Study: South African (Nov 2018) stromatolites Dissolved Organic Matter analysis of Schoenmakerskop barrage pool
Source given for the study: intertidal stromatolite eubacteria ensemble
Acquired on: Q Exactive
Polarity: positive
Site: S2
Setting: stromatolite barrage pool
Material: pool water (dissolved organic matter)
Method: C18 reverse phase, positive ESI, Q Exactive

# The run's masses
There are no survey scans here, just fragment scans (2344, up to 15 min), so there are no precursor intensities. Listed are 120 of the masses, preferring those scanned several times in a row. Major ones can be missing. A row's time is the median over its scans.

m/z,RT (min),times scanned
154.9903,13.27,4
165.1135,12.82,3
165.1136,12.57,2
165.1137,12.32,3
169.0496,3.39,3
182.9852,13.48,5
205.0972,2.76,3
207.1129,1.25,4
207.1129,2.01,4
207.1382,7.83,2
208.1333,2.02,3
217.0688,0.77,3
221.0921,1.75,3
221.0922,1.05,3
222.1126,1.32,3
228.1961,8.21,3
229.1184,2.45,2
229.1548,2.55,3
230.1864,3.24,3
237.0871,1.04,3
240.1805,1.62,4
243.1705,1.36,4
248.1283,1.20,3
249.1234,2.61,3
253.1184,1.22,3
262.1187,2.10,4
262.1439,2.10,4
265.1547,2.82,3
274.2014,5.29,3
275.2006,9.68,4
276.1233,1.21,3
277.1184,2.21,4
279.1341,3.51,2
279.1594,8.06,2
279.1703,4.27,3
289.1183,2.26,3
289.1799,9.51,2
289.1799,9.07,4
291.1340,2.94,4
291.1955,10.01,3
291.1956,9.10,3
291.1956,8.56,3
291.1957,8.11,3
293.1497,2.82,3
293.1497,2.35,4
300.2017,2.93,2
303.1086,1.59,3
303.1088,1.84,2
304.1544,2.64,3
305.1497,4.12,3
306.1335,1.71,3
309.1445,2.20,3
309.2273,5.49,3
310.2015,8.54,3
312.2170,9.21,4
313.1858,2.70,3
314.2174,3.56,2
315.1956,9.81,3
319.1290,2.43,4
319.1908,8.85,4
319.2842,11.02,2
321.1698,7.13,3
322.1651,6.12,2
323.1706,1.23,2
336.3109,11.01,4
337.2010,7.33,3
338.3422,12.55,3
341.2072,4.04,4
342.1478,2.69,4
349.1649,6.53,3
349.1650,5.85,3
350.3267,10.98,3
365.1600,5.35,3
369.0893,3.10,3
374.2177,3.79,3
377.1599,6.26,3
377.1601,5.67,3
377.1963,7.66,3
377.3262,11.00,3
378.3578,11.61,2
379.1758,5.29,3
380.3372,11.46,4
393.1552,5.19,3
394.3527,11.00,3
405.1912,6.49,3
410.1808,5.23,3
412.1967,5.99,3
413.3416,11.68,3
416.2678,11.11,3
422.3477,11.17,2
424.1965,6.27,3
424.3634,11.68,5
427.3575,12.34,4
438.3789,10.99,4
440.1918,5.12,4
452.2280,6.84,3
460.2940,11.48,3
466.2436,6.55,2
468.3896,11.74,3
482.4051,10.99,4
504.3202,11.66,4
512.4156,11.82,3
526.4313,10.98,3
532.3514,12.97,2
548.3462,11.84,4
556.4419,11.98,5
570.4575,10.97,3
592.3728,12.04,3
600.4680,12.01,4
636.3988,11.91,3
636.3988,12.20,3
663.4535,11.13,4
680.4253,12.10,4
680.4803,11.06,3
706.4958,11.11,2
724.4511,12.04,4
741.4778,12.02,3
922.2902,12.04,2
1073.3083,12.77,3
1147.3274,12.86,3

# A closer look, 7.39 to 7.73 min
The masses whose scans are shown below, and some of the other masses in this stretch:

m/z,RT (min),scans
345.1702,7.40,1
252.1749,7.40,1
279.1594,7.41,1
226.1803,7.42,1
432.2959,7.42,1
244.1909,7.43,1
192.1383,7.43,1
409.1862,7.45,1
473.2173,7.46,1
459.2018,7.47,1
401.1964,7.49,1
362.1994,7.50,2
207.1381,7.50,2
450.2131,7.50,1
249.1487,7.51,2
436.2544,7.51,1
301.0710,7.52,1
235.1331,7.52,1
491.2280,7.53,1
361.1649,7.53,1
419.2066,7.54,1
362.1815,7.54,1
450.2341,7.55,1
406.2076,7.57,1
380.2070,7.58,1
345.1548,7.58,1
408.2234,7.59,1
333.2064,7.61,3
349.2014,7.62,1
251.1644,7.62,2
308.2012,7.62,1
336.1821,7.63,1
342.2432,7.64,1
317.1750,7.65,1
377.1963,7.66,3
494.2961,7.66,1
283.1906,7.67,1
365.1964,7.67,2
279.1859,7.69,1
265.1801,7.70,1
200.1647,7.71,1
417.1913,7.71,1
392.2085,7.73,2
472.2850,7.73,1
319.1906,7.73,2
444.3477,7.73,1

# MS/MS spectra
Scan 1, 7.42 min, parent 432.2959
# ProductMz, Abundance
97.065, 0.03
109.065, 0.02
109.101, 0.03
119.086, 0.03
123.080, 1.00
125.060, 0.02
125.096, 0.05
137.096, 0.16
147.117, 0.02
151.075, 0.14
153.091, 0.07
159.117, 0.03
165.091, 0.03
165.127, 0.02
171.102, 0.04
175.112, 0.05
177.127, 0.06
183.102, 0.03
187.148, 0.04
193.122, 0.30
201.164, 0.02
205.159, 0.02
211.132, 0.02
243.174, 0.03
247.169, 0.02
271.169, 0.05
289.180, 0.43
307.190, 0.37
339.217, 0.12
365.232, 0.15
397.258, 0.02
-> Ion C22H42NO7+, likely [M+NH4]+ of C22H38O7; structure open.
Fragment ions: 365.232: C21H33O5+ | 339.217: C19H31O5+ | 193.122: C12H17O2+ | 187.148: C14H19+ | 177.127: C12H17O+ | 175.112: C12H15O+ | 171.102: C9H15O3+ | 153.091: C9H13O2+ | 151.075: C9H11O2+ | 137.096: C9H13O+ | 125.096: C8H13O+ | 123.080: C8H11O+
Possible structures for C22H38O7 [M+NH4]+ (probability): CCC1OC(=O)C(C)C(=O)C(C)CC(C)(OC)CC(C)C(=O)C(C)C(O)C1(C)O, p=0.11 | COC1C(C)CC2(CO2)C(=O)C(C)C(O)C(C)C(C)OC(=O)C(C)C(OC)C1C, p=0.05 | CCC1OC(=O)C(C)C(O)C(C)C2OC3(OC1(C)C(O)C3C)C(C)CC2(C)OC, p=0.04 | something else, p=0.80

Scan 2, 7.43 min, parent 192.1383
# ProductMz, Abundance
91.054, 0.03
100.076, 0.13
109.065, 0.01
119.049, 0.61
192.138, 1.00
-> [M+H]+ of C12H17NO; best candidate, uncertain: DEET, CCN(CC)C(=O)c1cccc(C)c1. Class: Benzene and substituted derivatives.
Fragment ions: 192.138: C12H18NO+ (precursor) | 119.049: C8H7O+ (C4H11N lost) | 100.076: C5H10NO+ (C7H8 lost) | 91.054: C7H7+
Possible structures for C12H17NO [M+H]+ (probability): DEET, CCN(CC)C(=O)c1cccc(C)c1, p=0.60 | something else, p=0.40

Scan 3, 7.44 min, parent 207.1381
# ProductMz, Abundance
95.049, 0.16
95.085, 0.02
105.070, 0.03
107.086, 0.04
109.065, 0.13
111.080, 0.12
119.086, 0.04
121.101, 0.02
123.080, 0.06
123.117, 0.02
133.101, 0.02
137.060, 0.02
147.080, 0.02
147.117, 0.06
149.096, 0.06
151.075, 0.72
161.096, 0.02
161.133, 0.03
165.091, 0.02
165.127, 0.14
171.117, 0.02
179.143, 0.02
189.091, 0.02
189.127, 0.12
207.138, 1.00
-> Ion formula C13H19O2+; adduct and structure open.
Fragment ions: 207.138: C13H19O2+ (precursor) | 189.127: C13H17O+ (H2O lost) | 165.127: C11H17O+ (C2H2O lost) | 151.075: C9H11O2+ (C4H8 lost) | 149.096: C10H13O+ (C3H6O lost) | 147.117: C11H15+ (C2H4O2 lost) | 123.080: C8H11O+ (C5H8O lost) | 119.086: C9H11+ (C4H8O2 lost) | 111.080: C7H11O+ (C6H8O lost) | 109.065: C7H9O+ (C6H10O lost) | 107.086: C8H11+ | 105.070: C8H9+ | 95.049: C6H7O+

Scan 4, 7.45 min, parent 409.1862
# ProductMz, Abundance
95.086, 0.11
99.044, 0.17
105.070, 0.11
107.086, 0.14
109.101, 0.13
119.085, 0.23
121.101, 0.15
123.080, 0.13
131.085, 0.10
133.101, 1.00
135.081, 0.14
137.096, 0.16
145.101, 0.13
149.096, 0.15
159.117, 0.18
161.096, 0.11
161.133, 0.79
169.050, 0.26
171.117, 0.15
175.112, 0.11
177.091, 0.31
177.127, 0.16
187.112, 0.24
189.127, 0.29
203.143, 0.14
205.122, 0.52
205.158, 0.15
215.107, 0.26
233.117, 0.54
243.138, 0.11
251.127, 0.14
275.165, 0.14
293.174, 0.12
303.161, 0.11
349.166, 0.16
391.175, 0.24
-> Ion C21H29O8+, likely [M+H]+ of C21H28O8; structure open.
Fragment ions: 391.175: C21H27O7+ (H2O lost) | 293.174: C17H25O4+ | 275.165: C17H23O3+ | 251.127: C14H19O4+ | 243.138: C16H19O2+ | 233.117: C14H17O3+ | 215.107: C14H15O2+ | 205.158: C14H21O+ | 205.122: C13H17O2+ | 203.143: C14H19O+ | 189.127: C13H17O+ | 187.112: C13H15O+ | 177.127: C12H17O+ | 177.091: C11H13O2+ | 175.112: C12H15O+ | 171.117: C13H15+ | 169.050: C8H9O4+ | 161.133: C12H17+ | 161.096: C11H13O+ | 159.117: C12H15+ | 149.096: C10H13O+ | 145.101: C11H13+ | 137.096: C9H13O+ | 135.081: C9H11O+ | 133.101: C10H13+ | 131.085: C10H11+ | 123.080: C8H11O+ | 119.085: C9H11+ | 109.101: C8H13+ | 107.086: C8H11+ | 105.070: C8H9+ | 99.044: C5H7O2+ | 95.086: C7H11+

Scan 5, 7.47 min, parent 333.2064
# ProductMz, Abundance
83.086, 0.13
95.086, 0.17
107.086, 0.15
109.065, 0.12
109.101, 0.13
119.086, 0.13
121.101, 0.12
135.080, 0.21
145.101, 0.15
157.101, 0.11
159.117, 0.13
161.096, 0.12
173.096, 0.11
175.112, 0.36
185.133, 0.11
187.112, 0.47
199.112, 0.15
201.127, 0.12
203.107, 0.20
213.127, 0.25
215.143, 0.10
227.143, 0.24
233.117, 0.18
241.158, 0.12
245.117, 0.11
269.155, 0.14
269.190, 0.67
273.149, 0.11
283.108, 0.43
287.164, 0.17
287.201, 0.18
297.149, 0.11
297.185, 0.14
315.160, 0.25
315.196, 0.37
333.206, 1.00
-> Ion C20H29O4+, likely [M+H]+ of C20H28O4; structure open.
Fragment ions: 333.206: C20H29O4+ (precursor) | 315.196: C20H27O3+ (H2O lost) | 297.185: C20H25O2+ (2 H2O lost) | 287.201: C19H27O2+ (CH2O2 lost) | 287.164: C18H23O3+ (C2H6O lost) | 273.149: C17H21O3+ (C3H8O lost) | 269.190: C19H25O+ (CH2O2 + H2O lost) | 245.117: C15H17O3+ (C5H12O lost) | 241.158: C17H21O+ (C3H8O3 lost) | 233.117: C14H17O3+ | 227.143: C16H19O+ | 215.143: C15H19O+ | 213.127: C15H17O+ | 203.107: C13H15O2+ | 201.127: C14H17O+ | 199.112: C14H15O+ | 187.112: C13H15O+ | 185.133: C14H17+ | 175.112: C12H15O+ | 173.096: C12H13O+ | 161.096: C11H13O+ | 159.117: C12H15+ | 157.101: C12H13+ | 145.101: C11H13+ | 135.080: C9H11O+ | 119.086: C9H11+ | 109.101: C8H13+ | 109.065: C7H9O+ | 107.086: C8H11+ | 95.086: C7H11+ | 83.086: C6H11+

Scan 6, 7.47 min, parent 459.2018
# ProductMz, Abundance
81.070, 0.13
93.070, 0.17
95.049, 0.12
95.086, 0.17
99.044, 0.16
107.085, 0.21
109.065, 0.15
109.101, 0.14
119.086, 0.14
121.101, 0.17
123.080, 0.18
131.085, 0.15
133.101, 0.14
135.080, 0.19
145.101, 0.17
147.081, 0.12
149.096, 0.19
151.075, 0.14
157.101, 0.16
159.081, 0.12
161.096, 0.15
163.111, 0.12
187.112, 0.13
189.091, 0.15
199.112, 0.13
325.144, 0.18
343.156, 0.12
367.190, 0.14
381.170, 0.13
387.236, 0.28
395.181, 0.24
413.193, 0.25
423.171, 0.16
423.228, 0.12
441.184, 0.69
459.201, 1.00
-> Ion formula probably C25H31O8+.
Fragment ions: 459.201: C25H31O8+ (precursor) | 381.170: C23H25O5+ (C2H6O3 lost) | 367.190: C23H27O4+ (C2H4O4 lost) | 325.144: C20H21O4+ | 199.112: C14H15O+ | 189.091: C12H13O2+ | 187.112: C13H15O+ | 163.111: C11H15O+ | 161.096: C11H13O+ | 159.081: C11H11O+ | 157.101: C12H13+ | 151.075: C9H11O2+ | 149.096: C10H13O+ | 147.081: C10H11O+ | 145.101: C11H13+ | 135.080: C9H11O+ | 133.101: C10H13+ | 131.085: C10H11+ | 123.080: C8H11O+ | 119.086: C9H11+ | 109.101: C8H13+ | 109.065: C7H9O+ | 107.085: C8H11+ | 99.044: C5H7O2+ | 95.086: C7H11+ | 95.049: C6H7O+ | 93.070: C7H9+ | 81.070: C6H9+

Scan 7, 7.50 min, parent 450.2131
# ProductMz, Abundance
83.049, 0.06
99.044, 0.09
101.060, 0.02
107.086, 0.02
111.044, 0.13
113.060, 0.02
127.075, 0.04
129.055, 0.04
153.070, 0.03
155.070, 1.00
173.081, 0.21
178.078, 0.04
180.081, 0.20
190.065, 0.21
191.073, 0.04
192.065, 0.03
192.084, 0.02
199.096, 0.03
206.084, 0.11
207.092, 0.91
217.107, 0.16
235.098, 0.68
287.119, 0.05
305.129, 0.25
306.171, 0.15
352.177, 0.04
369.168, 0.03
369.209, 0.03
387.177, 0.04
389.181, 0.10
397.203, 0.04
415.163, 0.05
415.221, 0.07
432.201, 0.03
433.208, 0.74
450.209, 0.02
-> Ion formula probably C23H32NO8+. A better scan would help confirm this.

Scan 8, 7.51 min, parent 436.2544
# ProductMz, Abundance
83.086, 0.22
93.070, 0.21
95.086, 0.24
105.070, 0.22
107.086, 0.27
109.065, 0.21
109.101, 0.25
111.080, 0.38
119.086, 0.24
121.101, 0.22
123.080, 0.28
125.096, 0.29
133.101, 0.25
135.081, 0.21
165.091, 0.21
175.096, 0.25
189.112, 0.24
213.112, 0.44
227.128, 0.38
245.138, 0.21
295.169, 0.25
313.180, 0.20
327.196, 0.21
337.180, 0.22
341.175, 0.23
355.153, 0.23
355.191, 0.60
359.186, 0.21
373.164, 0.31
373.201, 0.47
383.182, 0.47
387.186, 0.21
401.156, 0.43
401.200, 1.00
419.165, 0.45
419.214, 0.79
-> Ion formula probably C20H38NO9+. A better scan would help confirm this.

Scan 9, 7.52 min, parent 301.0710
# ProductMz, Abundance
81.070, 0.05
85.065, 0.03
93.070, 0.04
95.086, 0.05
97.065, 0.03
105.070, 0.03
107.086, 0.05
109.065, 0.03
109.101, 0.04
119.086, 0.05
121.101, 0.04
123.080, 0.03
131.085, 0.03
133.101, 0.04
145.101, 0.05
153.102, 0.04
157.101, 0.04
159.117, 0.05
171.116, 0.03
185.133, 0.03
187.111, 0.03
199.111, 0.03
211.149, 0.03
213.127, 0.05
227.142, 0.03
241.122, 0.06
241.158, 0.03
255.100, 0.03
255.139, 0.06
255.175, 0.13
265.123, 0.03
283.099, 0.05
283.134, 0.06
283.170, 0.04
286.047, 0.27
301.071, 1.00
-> Ion formula probably C16H13O6+.

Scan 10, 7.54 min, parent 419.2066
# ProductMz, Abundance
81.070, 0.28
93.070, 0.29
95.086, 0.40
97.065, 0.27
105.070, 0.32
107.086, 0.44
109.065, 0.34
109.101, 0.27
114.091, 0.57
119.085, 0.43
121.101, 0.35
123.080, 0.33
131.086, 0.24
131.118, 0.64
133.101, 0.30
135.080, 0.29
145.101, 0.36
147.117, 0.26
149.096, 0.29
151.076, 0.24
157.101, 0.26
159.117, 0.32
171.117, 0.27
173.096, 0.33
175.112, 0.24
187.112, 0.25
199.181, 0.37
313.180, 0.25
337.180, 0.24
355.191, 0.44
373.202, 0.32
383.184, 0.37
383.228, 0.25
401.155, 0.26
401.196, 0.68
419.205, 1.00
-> Ion formula probably C23H31O7+.
Fragment ions: 419.205: C23H31O7+ (precursor) | 401.196: C23H29O6+ (H2O lost) | 355.191: C22H27O4+ (CH2O2 + H2O lost) | 337.180: C22H25O3+ | 313.180: C20H25O3+ | 187.112: C13H15O+ | 175.112: C12H15O+ | 173.096: C12H13O+ | 171.117: C13H15+ | 159.117: C12H15+ | 157.101: C12H13+ | 151.076: C9H11O2+ | 149.096: C10H13O+ | 147.117: C11H15+ | 145.101: C11H13+ | 135.080: C9H11O+ | 133.101: C10H13+ | 131.086: C10H11+ | 123.080: C8H11O+ | 119.085: C9H11+ | 109.101: C8H13+ | 109.065: C7H9O+ | 107.086: C8H11+ | 105.070: C8H9+ | 97.065: C6H9O+ | 95.086: C7H11+ | 93.070: C7H9+ | 81.070: C6H9+

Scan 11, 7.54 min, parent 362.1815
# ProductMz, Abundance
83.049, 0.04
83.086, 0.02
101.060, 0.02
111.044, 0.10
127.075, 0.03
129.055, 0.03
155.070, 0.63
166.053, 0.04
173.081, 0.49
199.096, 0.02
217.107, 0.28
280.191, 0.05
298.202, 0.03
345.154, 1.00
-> [M+NH4]+ of C16H24O8; best candidate, uncertain: 1,4,11,14-tetraoxacycloicosane-5,10,15,20-tetrone, O=C1CCCCC(=O)OCCOC(=O)CCCCC(=O)OCCO1. Class: Carboxylic acids and derivatives.
Fragment ions: 345.154: C16H25O8+ (NH3 lost) | 217.107: C10H17O5+ | 173.081: C8H13O4+ | 155.070: C8H11O3+ | 111.044: C6H7O2+
Possible structures for C16H24O8 [M+NH4]+ (probability): 1,4,11,14-tetraoxacycloicosane-5,10,15,20-tetrone, O=C1CCCCC(=O)OCCOC(=O)CCCCC(=O)OCCO1, p=0.54 | 1,6,11,16-tetraoxacycloicosane-2,5,12,15-tetrone, O=C1CCC(=O)OCCCCOC(=O)CCC(=O)OCCCCO1, p=0.03 | something else, p=0.43

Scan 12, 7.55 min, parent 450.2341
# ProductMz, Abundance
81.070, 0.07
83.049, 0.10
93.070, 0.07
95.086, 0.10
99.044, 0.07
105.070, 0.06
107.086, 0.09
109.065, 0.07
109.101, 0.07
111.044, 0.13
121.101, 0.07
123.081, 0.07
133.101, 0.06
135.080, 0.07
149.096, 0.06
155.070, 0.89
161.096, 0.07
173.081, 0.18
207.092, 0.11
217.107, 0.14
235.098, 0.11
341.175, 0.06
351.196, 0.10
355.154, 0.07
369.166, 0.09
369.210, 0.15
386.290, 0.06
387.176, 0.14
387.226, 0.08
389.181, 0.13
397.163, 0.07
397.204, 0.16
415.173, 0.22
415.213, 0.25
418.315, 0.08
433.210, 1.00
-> By mass alone: 173.081 C8H13O4+, 161.096 C11H13O+, 155.070 C8H11O3+, 149.096 C10H13O+, 135.080 C9H11O+, 133.101 C10H13+, 123.081 C8H11O+, 111.044 C6H7O2+, 109.101 C8H13+, 109.065 C7H9O+, 107.086 C8H11+, 105.070 C8H9+, 99.044 C5H7O2+, 95.086 C7H11+, 93.070 C7H9+, 83.049 C5H7O+, 81.070 C6H9+.

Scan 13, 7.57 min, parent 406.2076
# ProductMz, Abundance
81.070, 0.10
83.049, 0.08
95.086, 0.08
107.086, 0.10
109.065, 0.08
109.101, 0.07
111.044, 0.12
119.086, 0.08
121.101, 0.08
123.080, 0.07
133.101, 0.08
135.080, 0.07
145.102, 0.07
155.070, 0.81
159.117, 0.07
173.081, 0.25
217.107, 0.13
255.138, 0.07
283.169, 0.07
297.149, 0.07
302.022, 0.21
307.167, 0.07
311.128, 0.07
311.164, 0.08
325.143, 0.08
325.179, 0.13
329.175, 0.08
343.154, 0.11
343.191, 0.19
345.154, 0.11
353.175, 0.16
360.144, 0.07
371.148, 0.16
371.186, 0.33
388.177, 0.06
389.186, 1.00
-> Ion formula probably C18H32NO9+.

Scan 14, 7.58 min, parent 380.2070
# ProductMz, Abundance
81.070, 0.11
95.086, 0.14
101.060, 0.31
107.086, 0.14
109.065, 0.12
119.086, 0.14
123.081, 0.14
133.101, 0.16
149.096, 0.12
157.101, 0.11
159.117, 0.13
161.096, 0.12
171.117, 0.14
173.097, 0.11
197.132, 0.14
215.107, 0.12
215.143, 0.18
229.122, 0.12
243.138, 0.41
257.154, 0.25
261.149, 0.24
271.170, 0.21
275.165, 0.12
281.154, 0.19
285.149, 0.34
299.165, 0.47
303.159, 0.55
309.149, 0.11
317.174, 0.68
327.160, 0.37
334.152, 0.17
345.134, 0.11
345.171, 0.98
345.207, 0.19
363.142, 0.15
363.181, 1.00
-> Ion C20H30NO6+, likely [M+NH4]+ of C20H26O6; structure open.
Fragment ions: 363.181: C20H27O6+ (NH3 lost) | 317.174: C19H25O4+ (CH5NO2 lost) | 303.159: C18H23O4+ (C2H7NO2 lost) | 299.165: C19H23O3+ | 285.149: C18H21O3+ | 281.154: C19H21O2+ | 275.165: C17H23O3+ | 261.149: C16H21O3+ | 257.154: C17H21O2+ | 243.138: C16H19O2+ | 229.122: C15H17O2+ | 215.143: C15H19O+ | 215.107: C14H15O2+ | 197.132: C15H17+ | 173.097: C12H13O+ | 171.117: C13H15+ | 161.096: C11H13O+ | 159.117: C12H15+ | 157.101: C12H13+ | 149.096: C10H13O+ | 133.101: C10H13+ | 123.081: C8H11O+ | 119.086: C9H11+ | 109.065: C7H9O+ | 107.086: C8H11+ | 101.060: C5H9O2+ | 95.086: C7H11+ | 81.070: C6H9+

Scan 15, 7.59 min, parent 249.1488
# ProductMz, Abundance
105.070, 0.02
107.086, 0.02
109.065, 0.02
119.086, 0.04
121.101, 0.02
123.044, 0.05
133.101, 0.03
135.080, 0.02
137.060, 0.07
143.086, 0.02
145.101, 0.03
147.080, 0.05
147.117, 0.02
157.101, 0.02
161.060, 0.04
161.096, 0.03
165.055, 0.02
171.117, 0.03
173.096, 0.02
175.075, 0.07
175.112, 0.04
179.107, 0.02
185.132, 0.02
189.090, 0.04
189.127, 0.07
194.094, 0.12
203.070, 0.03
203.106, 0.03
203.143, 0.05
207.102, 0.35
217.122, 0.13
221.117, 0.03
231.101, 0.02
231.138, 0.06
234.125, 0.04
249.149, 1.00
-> Ion formula C15H21O3+; adduct and structure open.
Fragment ions: 249.149: C15H21O3+ (precursor) | 234.125: C14H18O3+• | 231.138: C15H19O2+ (H2O lost) | 221.117: C13H17O3+ (C2H4 lost) | 217.122: C14H17O2+ (CH4O lost) | 207.102: C12H15O3+ (C3H6 lost) | 203.143: C14H19O+ (CH2O2 lost) | 203.106: C13H15O2+ (C2H6O lost) | 194.094: C11H14O3+• | 189.127: C13H17O+ (C2H4O2 lost) | 189.090: C12H13O2+ (C3H8O lost) | 185.132: C14H17+ (CH2O2 + H2O lost) | 179.107: C11H15O2+ (C4H6O lost) | 175.112: C12H15O+ (C3H6O2 lost) | 175.075: C11H11O2+ (C4H10O lost) | 173.096: C12H13O+ (C3H8O2 lost) | 171.117: C13H15+ (C2H6O3 lost) | 165.055: C9H9O3+ (C6H12 lost) | 161.096: C11H13O+ (C4H8O2 lost) | 161.060: C10H9O2+ (C5H12O lost) | 157.101: C12H13+ (C3H8O3 lost) | 147.117: C11H15+ | 147.080: C10H11O+ | 145.101: C11H13+ | 143.086: C11H11+ | 137.060: C8H9O2+ | 135.080: C9H11O+ | 133.101: C10H13+ | 123.044: C7H7O2+ | 119.086: C9H11+ | 109.065: C7H9O+ | 107.086: C8H11+ | 105.070: C8H9+

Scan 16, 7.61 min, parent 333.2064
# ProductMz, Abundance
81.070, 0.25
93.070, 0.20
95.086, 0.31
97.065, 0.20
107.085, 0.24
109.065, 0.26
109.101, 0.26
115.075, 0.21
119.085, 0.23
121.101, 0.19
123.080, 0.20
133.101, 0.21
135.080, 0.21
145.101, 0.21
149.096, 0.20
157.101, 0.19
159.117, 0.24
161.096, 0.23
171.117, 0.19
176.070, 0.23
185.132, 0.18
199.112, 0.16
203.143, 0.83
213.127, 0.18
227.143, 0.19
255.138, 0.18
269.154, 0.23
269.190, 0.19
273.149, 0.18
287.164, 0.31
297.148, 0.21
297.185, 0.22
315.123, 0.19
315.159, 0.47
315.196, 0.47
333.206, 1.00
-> Ion formula C20H29O4+; adduct and structure open.
Fragment ions: 333.206: C20H29O4+ (precursor) | 315.196: C20H27O3+ (H2O lost) | 297.185: C20H25O2+ (2 H2O lost) | 287.164: C18H23O3+ (C2H6O lost) | 273.149: C17H21O3+ (C3H8O lost) | 269.190: C19H25O+ (CH2O2 + H2O lost) | 269.154: C18H21O2+ | 255.138: C17H19O2+ | 227.143: C16H19O+ | 213.127: C15H17O+ | 203.143: C14H19O+ | 199.112: C14H15O+ | 185.132: C14H17+ | 171.117: C13H15+ | 161.096: C11H13O+ | 159.117: C12H15+ | 157.101: C12H13+ | 149.096: C10H13O+ | 145.101: C11H13+ | 135.080: C9H11O+ | 133.101: C10H13+ | 123.080: C8H11O+ | 119.085: C9H11+ | 115.075: C6H11O2+ | 109.101: C8H13+ | 109.065: C7H9O+ | 107.085: C8H11+ | 97.065: C6H9O+ | 95.086: C7H11+ | 93.070: C7H9+ | 81.070: C6H9+

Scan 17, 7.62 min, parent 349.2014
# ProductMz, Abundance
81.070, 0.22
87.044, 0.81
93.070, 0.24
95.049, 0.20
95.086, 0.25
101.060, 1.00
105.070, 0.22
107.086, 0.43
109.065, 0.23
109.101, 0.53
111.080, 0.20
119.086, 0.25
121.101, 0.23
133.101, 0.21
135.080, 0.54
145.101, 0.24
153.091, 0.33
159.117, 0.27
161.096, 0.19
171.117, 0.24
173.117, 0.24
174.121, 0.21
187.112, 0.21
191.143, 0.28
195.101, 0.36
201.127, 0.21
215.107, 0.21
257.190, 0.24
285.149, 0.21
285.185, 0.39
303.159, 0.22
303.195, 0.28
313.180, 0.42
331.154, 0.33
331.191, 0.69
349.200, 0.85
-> Ion C20H29O5+, likely [M+H]+ of C20H28O5; structure open.
Fragment ions: 349.200: C20H29O5+ (precursor) | 331.191: C20H27O4+ (H2O lost) | 313.180: C20H25O3+ (2 H2O lost) | 303.195: C19H27O3+ (CH2O2 lost) | 303.159: C18H23O4+ (C2H6O lost) | 285.185: C19H25O2+ (CH2O2 + H2O lost) | 285.149: C18H21O3+ | 257.190: C18H25O+ (C2H4O4 lost) | 215.107: C14H15O2+ | 201.127: C14H17O+ | 195.101: C11H15O3+ | 191.143: C13H19O+ | 187.112: C13H15O+ | 173.117: C9H17O3+ | 171.117: C13H15+ | 161.096: C11H13O+ | 159.117: C12H15+ | 153.091: C9H13O2+ | 145.101: C11H13+ | 135.080: C9H11O+ | 133.101: C10H13+ | 119.086: C9H11+ | 111.080: C7H11O+ | 109.101: C8H13+ | 109.065: C7H9O+ | 107.086: C8H11+ | 105.070: C8H9+ | 101.060: C5H9O2+ | 95.086: C7H11+ | 95.049: C6H7O+ | 93.070: C7H9+ | 87.044: C4H7O2+ | 81.070: C6H9+

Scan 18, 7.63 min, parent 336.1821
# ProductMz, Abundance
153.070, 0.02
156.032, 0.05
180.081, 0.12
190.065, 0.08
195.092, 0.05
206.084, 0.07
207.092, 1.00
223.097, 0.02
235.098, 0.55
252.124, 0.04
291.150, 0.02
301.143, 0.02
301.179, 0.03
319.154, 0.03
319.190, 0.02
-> Likely N-[[4-[2-(2H-tetrazol-5-yl)phenyl]phenyl]methyl]pentanamide, CCCCC(=O)NCc1ccc(-c2ccccc2-c2nn[nH]n2)cc1 (C19H21N5O, [M+H]+). Class: Benzene and substituted derivatives.
Fragment ions: 252.124: C14H14N5+ from *NCc1ccc(-c2ccccc2-c2nn[nH]n2)cc1 | 235.098: C14H11N4+ from *Cc1ccc(-c2ccccc2-c2nn[nH]n2)cc1 | 207.092: C14H11N2+ | 195.092: C13H11N2+ | 190.065: C14H8N+ | 180.081: C13H10N+
Possible structures for C19H21N5O [M+H]+ (probability): N-[[4-[2-(2H-tetrazol-5-yl)phenyl]phenyl]methyl]pentanamide, CCCCC(=O)NCc1ccc(-c2ccccc2-c2nn[nH]n2)cc1, p=0.74 | something else, p=0.26

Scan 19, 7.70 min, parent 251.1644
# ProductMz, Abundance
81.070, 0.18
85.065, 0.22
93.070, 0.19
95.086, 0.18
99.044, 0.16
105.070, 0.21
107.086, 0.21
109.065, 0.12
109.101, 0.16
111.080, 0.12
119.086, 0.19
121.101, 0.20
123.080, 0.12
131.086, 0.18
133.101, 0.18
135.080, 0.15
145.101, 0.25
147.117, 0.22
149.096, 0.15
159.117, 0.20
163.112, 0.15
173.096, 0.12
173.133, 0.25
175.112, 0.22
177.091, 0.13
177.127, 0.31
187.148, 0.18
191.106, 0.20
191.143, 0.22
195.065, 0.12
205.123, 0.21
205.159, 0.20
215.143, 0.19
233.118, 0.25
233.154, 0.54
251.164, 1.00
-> Ion C15H23O3+, likely [M+H]+ of C15H22O3; structure open.
Fragment ions: 251.164: C15H23O3+ (precursor) | 233.154: C15H21O2+ (H2O lost) | 215.143: C15H19O+ (2 H2O lost) | 205.159: C14H21O+ (CH2O2 lost) | 205.123: C13H17O2+ (C2H6O lost) | 191.143: C13H19O+ (C2H4O2 lost) | 191.106: C12H15O2+ (C3H8O lost) | 187.148: C14H19+ (CH2O2 + H2O lost) | 177.127: C12H17O+ (C3H6O2 lost) | 177.091: C11H13O2+ (C4H10O lost) | 175.112: C12H15O+ (C3H8O2 lost) | 173.133: C13H17+ (C2H6O3 lost) | 173.096: C12H13O+ | 163.112: C11H15O+ (C4H8O2 lost) | 159.117: C12H15+ (C3H8O3 lost) | 149.096: C10H13O+ | 147.117: C11H15+ | 145.101: C11H13+ | 135.080: C9H11O+ | 133.101: C10H13+ | 131.086: C10H11+ | 123.080: C8H11O+ | 119.086: C9H11+ | 111.080: C7H11O+ | 109.101: C8H13+ | 109.065: C7H9O+ | 107.086: C8H11+ | 105.070: C8H9+ | 99.044: C5H7O2+ | 95.086: C7H11+ | 93.070: C7H9+ | 85.065: C5H9O+ | 81.070: C6H9+

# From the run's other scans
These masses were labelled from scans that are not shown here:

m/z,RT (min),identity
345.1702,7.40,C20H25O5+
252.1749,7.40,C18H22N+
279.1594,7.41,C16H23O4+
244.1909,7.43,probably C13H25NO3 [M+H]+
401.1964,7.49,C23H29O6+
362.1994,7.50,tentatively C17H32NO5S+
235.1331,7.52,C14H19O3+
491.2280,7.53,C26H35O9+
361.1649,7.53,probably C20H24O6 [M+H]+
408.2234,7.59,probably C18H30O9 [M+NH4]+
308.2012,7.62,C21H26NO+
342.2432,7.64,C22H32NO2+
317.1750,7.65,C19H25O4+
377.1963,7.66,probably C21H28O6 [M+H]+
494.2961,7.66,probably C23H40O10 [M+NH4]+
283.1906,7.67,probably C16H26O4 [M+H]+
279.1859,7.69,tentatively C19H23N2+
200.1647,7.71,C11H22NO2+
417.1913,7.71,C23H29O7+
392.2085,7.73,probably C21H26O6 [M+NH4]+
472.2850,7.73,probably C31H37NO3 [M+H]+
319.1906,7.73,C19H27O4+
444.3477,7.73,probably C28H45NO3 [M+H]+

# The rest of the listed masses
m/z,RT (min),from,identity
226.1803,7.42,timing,probably [M+H-H2O]+ of the molecule that gives 244.1909 (C13H25NO3)
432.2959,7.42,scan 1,probably C22H38O7 [M+NH4]+
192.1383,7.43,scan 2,"tentatively DEET, C12H17NO [M+H]+"
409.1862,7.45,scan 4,probably C21H28O8 [M+H]+
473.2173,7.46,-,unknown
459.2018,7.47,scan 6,tentatively C25H31O8+
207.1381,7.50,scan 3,C13H19O2+
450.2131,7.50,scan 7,tentatively C23H32NO8+
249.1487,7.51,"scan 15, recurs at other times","C15H21O3+ (perhaps background, or a peak's tail)"
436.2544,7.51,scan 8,tentatively C20H38NO9+
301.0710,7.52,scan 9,tentatively C16H13O6+
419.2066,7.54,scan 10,tentatively C23H31O7+
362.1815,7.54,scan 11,"tentatively 1,4,11,14-tetraoxacycloicosane-5,10,15,20-tetrone, C16H24O8 [M+NH4]+, usually a lab contaminant"
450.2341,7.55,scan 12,unknown
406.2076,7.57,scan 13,tentatively C18H32NO9+
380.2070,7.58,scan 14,probably C20H26O6 [M+NH4]+
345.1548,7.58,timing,"probably [M+H]+ of the molecule that gives 362.1815 (C16H24O8), usually a lab contaminant"
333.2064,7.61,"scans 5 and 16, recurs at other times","probably C20H28O4 [M+H]+ (perhaps background, or a peak's tail)"
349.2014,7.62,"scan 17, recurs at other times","probably C20H28O5 [M+H]+ (perhaps background, or a peak's tail)"
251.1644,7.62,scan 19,probably C15H22O3 [M+H]+
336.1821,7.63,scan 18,"likely N-[[4-[2-(2H-tetrazol-5-yl)phenyl]phenyl]methyl]pentanamide, C19H21N5O [M+H]+"
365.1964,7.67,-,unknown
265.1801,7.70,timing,probably [M+H-H2O]+ of the molecule that gives 283.1906 (C16H26O4)

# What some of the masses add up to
- At 7.43 min, 2 masses probably come from one molecule, C13H25NO3: 244.1909 [M+H]+ and 226.1803 [M+H-H2O]+.
- At 7.54 min, 2 masses probably come from one molecule, tentatively 1,4,11,14-tetraoxacycloicosane-5,10,15,20-tetrone (C16H24O8), usually a lab contaminant: 362.1815 [M+NH4]+ and 345.1548 [M+H]+.
- At 7.67 min, 2 masses probably come from one molecule, C16H26O4: 283.1906 [M+H]+ and 265.1801 [M+H-H2O]+.